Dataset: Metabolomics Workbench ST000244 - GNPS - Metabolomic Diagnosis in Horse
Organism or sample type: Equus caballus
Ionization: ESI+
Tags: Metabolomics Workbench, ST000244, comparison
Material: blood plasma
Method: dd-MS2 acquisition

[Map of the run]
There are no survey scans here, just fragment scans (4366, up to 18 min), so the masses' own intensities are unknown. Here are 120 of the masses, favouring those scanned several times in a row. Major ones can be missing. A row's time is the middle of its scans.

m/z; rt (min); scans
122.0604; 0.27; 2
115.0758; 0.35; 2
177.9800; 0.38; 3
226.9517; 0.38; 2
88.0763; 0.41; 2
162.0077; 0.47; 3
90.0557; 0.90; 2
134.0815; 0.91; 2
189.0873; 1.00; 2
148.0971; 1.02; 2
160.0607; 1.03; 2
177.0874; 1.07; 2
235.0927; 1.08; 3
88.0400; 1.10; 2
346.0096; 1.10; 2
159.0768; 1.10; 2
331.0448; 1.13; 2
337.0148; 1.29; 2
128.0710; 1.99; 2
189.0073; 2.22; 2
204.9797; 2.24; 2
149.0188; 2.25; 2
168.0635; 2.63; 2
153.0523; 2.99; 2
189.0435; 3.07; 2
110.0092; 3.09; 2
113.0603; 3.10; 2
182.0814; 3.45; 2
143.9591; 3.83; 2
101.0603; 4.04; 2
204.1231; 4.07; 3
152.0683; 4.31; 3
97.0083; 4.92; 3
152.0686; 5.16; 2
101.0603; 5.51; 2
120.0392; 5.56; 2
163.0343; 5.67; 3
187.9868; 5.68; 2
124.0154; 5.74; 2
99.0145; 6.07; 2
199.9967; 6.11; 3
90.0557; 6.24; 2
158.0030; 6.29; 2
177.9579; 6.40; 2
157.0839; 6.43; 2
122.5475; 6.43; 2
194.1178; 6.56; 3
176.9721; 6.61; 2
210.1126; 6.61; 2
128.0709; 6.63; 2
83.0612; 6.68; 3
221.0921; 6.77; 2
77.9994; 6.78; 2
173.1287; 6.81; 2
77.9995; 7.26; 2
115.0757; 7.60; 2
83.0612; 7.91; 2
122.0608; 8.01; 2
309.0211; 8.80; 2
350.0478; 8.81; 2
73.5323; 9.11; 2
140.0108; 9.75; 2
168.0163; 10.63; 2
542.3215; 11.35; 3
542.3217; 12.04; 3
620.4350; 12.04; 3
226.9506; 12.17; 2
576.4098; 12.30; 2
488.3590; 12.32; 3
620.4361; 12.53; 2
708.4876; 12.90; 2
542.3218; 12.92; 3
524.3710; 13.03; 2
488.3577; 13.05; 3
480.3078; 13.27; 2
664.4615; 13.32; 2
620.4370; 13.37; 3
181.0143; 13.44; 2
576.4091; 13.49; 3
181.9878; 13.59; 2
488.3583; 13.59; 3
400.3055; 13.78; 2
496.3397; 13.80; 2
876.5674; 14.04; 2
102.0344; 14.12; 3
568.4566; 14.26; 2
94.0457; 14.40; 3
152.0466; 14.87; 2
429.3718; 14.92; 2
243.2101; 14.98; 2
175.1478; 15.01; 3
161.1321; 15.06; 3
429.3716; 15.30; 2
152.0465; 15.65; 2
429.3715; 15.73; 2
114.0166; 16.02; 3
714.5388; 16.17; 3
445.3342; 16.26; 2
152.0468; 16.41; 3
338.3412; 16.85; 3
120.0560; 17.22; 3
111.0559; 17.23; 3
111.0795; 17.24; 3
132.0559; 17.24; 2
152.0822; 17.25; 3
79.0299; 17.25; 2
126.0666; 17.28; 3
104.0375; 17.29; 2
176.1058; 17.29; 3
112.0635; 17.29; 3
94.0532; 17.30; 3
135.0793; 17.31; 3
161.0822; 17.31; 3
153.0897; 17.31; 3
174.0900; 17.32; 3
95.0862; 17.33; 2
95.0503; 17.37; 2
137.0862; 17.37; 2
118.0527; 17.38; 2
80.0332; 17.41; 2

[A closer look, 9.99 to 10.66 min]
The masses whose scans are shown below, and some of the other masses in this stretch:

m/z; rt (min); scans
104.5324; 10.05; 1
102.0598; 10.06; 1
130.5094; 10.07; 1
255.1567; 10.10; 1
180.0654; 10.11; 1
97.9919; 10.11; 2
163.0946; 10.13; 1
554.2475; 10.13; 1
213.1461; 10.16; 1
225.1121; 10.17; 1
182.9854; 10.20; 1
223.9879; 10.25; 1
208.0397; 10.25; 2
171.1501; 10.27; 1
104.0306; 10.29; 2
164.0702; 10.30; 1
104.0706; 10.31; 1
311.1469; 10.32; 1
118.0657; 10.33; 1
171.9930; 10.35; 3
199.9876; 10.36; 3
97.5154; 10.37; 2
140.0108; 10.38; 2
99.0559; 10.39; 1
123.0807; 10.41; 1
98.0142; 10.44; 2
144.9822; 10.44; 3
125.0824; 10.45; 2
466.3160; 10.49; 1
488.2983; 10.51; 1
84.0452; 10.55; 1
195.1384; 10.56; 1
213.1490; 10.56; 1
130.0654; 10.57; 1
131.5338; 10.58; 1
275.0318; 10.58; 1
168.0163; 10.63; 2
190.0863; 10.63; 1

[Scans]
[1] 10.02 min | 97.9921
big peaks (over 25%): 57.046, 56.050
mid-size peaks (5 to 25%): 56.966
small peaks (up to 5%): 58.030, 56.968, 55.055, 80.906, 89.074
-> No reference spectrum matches. No formula scored well.

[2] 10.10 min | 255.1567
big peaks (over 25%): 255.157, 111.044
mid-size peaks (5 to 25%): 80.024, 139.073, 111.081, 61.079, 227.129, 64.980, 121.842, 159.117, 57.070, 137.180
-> Ion formula probably C12H24NaO4+. Estimated probability 0.77.
Candidates for C12H24O4 [M+Na]+, with the chance of each:
  2-(2-butoxyethoxy)ethyl butanoate, CCCCOCCOCCOC(=O)CCC 11%
  not listed 89%
Peak assignments:
  m/z 255.157 precursor
  m/z 159.117 C12H15+
  m/z 139.073 C6H12NaO2+
  m/z 111.081 C7H11O+
  m/z 111.044 C6H7O2+
  m/z 57.070 C4H9+

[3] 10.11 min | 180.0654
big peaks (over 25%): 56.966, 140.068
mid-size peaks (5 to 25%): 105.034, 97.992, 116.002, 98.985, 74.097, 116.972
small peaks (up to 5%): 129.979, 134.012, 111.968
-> Ion formula probably C9H10NO3+. Much of the strong signal is not assigned to this ion.

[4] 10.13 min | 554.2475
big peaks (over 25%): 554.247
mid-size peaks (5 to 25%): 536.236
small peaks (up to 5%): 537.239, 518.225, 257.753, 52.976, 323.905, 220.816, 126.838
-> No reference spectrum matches. Ranked ion formulas (unconfirmed): C23H40NO14+ 0.25. Mass differences fit H2O to 536.236.

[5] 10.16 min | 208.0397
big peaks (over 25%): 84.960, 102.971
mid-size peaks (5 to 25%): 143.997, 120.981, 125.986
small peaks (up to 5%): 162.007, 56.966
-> Reads as calcium adduct ion (CaC7H10N3O2+). Estimated probability 0.80.

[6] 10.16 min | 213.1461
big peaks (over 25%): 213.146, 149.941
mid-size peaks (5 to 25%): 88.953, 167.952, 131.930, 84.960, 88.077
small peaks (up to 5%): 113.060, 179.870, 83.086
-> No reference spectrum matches. No formula scored well.

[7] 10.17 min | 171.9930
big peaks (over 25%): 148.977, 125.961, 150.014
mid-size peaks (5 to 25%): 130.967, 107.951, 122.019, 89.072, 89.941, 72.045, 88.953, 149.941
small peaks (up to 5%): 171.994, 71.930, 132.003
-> Likely inorganic or metal-containing ion. Estimated probability 0.80.

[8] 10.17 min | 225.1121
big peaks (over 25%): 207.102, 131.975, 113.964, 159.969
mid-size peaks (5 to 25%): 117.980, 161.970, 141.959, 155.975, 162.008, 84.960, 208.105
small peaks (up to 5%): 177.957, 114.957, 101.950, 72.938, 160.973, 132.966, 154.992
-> Ion C12H17O4+, likely [M+H]+ of C12H16O4; structure open. Much of the strong signal is not assigned to this ion.

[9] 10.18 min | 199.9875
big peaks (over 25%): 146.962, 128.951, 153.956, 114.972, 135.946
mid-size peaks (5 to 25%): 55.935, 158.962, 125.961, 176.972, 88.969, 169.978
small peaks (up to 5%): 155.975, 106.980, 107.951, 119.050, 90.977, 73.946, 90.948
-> Likely inorganic or metal-containing ion. Estimated probability 0.80.

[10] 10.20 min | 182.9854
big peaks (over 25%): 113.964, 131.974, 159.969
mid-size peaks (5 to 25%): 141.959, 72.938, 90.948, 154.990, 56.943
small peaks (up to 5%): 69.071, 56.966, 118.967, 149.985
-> Likely inorganic or metal-containing ion. Estimated probability 0.80.

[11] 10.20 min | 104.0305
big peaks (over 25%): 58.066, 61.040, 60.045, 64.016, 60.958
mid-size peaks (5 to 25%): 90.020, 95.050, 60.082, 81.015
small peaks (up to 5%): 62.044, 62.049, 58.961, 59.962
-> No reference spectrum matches. No formula scored well.

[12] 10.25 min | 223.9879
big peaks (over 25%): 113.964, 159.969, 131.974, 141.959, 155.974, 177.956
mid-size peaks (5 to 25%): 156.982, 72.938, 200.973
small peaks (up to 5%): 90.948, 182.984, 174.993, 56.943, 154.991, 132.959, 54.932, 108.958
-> Likely inorganic or metal-containing ion. Estimated probability 0.80.

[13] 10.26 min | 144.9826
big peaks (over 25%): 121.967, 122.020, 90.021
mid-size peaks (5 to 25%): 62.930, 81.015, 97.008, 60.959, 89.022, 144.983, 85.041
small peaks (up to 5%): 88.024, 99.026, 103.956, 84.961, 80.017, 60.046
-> Likely inorganic or metal-containing ion. Estimated probability 0.80.

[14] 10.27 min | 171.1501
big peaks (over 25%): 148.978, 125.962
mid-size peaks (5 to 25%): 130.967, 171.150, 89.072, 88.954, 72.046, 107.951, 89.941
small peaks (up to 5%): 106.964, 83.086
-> Ion formula probably C9H19N2O+. Much of the strong signal is not assigned to this ion.

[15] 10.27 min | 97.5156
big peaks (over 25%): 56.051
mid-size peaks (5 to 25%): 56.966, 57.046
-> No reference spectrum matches. No formula scored well.

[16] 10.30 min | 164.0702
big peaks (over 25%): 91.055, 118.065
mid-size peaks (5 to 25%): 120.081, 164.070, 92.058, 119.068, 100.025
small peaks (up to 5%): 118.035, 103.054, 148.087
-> Ion formula C9H10NO2+; adduct and structure open. Estimated probability 1.00.
Peak assignments:
  m/z 164.070 precursor
  m/z 120.081 C8H10N+
  m/z 118.065 C8H8N+
  m/z 91.055 C7H7+

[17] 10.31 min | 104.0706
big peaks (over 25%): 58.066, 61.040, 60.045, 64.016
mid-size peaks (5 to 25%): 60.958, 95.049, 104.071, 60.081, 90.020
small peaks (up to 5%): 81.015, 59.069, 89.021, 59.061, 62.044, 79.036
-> Ion C4H10NO2+, likely [M+H]+ of C4H9NO2; structure open. Estimated probability 0.99.
Candidates for C4H9NO2 [M+H]+, with the chance of each:
  2-aminobutyric acid, CCC(N)C(=O)O 23%
  Dimethylglycine, CN(C)CC(=O)O 5%
  N-Methyl-alanine, CNC(C)C(=O)O 4%
  N-Ethylglycine, CCNCC(=O)O 4%
  not listed 64%
Peak assignments:
  m/z 104.071 precursor
  m/z 60.081 C3H10N+
  m/z 60.045 C2H6NO+
  m/z 58.066 C3H8N+

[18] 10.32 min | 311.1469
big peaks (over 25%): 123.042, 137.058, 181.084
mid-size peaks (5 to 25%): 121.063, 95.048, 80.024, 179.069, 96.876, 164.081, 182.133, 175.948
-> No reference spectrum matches. Ranked ion formulas (unconfirmed): C14H24NaO6+ 0.10. Small ions: 80.024 C3H2N3+.

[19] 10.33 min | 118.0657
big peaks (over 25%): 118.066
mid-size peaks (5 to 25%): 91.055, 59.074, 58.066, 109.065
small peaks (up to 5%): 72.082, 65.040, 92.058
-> Ion formula C8H8N+; adduct and structure open. Estimated probability 1.00. Class: Indoles and derivatives.
Peak assignments:
  m/z 118.066 precursor
  m/z 91.055 C7H7+
  m/z 65.040 C5H5+

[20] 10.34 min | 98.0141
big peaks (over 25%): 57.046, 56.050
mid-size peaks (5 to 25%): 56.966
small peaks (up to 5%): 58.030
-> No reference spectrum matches. No formula scored well.

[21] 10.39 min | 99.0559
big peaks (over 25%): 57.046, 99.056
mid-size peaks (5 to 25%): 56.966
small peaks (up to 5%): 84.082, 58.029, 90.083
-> Ion C4H7N2O+, likely [M+H]+ of C4H6N2O; structure open. Estimated probability 0.95.
Candidates for C4H6N2O [M+H]+, with the chance of each:
  3,5-dimethyl-1,2,4-oxadiazole, Cc1noc(C)n1 12%
  not listed 88%
Peak assignments:
  m/z 99.056 precursor
  m/z 57.046 C2H5N2+

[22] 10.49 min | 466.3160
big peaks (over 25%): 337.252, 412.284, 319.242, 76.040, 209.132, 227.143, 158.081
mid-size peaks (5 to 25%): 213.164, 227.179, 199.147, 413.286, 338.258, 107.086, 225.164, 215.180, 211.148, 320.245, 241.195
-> [M+H]+ of glycocholic acid (C26H43NO6); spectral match. CC(CCC(=O)NCC(=O)O)C1CCC2C3C(O)CC4CC(O)CCC4(C)C3CC(O)C12C. (Steroids and steroid derivatives).
Peak assignments:
  m/z 412.284 C26H38NO3+
  m/z 337.252 C24H33O+
  m/z 319.242 C24H31+
  m/z 241.195 C18H25+
  m/z 227.179 C17H23+
  m/z 227.143 C16H19O+
  m/z 225.164 C17H21+
  m/z 215.180 C16H23+
  m/z 213.164 C16H21+
  m/z 211.148 C16H19+
  m/z 209.132 C16H17+
  m/z 158.081 C7H12NO3+ from *C(C)CCC(=O)NCC(=O)O
  m/z 107.086 C8H11+
  m/z 76.040 C2H6NO2+

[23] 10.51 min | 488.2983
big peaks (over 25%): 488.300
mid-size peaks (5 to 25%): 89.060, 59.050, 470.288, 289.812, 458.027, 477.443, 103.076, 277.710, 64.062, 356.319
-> Comes out with scan 22, and together they fit one molecule, C26H43NO6, as [M+H]+ there and [M+Na]+ here. That would make the ion C26H43NNaO6+.

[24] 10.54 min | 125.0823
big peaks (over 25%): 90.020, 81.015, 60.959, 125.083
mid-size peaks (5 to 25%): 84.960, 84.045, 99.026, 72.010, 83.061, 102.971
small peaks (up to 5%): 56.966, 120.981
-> Ion formula probably C5H9N4+. The call may need more than this one scan. Much of the strong signal is not assigned to this ion.

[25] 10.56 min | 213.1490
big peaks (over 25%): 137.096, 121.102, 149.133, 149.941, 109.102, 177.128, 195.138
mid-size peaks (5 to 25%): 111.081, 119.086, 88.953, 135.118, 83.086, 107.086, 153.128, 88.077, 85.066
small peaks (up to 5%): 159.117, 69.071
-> Ion formula C12H21O3+; adduct and structure open. Estimated probability 1.00.
Peak assignments:
  m/z 195.138 C12H19O2+
  m/z 177.128 C12H17O+
  m/z 159.117 C12H15+
  m/z 153.128 C10H17O+
  m/z 149.133 C11H17+
  m/z 137.096 C9H13O+
  m/z 135.118 C10H15+
  m/z 121.102 C9H13+
  m/z 119.086 C9H11+
  m/z 111.081 C7H11O+
  m/z 109.102 C8H13+
  m/z 107.086 C8H11+
  m/z 85.066 C5H9O+
  m/z 83.086 C6H11+
  m/z 69.071 C5H9+

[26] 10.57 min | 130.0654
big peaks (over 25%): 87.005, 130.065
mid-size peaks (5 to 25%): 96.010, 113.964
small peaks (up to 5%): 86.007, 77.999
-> Ion formula probably C9H8N+. Possibly formed in the source. Much of the strong signal is not assigned to this ion.

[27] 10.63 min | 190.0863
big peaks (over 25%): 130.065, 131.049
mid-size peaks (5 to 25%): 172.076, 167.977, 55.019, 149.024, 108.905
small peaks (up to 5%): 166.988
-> Ion C11H12NO2+, likely [M+H]+ of C11H11NO2; structure open. Estimated probability 0.93. Class: Indoles and derivatives.
Candidates for C11H11NO2 [M+H]+, with the chance of each:
  Indole-3-propionic acid, O=C(O)CCc1c[nH]c2ccccc12 29%
  not listed 71%
Peak assignments:
  m/z 172.076 C11H10NO+
  m/z 131.049 C9H7O+
  m/z 130.065 C9H8N+
  m/z 55.019 C3H3O+

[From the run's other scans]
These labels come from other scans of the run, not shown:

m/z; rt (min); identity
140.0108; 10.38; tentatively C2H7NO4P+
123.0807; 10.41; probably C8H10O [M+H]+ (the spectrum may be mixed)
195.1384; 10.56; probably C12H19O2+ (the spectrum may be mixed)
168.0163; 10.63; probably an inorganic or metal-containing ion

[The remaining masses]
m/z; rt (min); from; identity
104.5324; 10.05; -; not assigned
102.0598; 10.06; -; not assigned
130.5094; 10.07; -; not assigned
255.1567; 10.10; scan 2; tentatively C12H24NaO4+
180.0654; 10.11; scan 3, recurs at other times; tentatively C9H10NO3+ (the spectrum may be mixed) (perhaps background, or a peak's tail)
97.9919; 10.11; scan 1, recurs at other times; not assigned (perhaps background, or a peak's tail)
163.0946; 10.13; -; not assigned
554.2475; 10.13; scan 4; not assigned
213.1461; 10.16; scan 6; not assigned
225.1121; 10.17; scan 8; probably C12H16O4 [M+H]+ (the spectrum may be mixed)
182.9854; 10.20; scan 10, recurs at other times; probably an inorganic or metal-containing ion (perhaps background, or a peak's tail)
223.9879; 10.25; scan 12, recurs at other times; probably an inorganic or metal-containing ion (perhaps background, or a peak's tail)
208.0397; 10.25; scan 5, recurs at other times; probably a calcium adduct ion (perhaps background, or a peak's tail)
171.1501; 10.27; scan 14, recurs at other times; tentatively C9H19N2O+ (the spectrum may be mixed) (perhaps background, or a peak's tail)
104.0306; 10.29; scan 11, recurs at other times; not assigned (perhaps background, or a peak's tail)
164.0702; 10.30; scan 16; C9H10NO2+
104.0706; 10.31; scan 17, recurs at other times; probably C4H9NO2 [M+H]+ (perhaps background, or a peak's tail)
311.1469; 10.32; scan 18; not assigned
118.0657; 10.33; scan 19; C8H8N+
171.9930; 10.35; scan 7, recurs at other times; probably an inorganic or metal-containing ion (perhaps background, or a peak's tail)
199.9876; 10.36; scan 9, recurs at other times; probably an inorganic or metal-containing ion (perhaps background, or a peak's tail)
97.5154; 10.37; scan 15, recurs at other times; not assigned (perhaps background, or a peak's tail)
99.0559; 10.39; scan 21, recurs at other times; probably C4H6N2O [M+H]+ (perhaps background, or a peak's tail)
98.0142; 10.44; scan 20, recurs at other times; not assigned (perhaps background, or a peak's tail)
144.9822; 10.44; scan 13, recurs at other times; probably an inorganic or metal-containing ion (perhaps background, or a peak's tail)
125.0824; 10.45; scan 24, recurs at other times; tentatively C5H9N4+ (the spectrum may be mixed) (perhaps background, or a peak's tail)
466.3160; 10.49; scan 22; putatively glycocholic acid, C26H43NO6 [M+H]+
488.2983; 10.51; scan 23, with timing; probably [M+Na]+ of the molecule that gives 466.3160 (putatively glycocholic acid)
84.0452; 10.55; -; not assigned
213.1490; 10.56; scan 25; C12H21O3+
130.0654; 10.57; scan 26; tentatively C9H8N+ (the spectrum may be mixed)
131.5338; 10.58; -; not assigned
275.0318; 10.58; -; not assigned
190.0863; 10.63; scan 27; probably C11H11NO2 [M+H]+

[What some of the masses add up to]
- At 10.49 min, 2 masses probably come from one molecule, putatively glycocholic acid (C26H43NO6): 466.3160 [M+H]+ and 488.2983 [M+Na]+.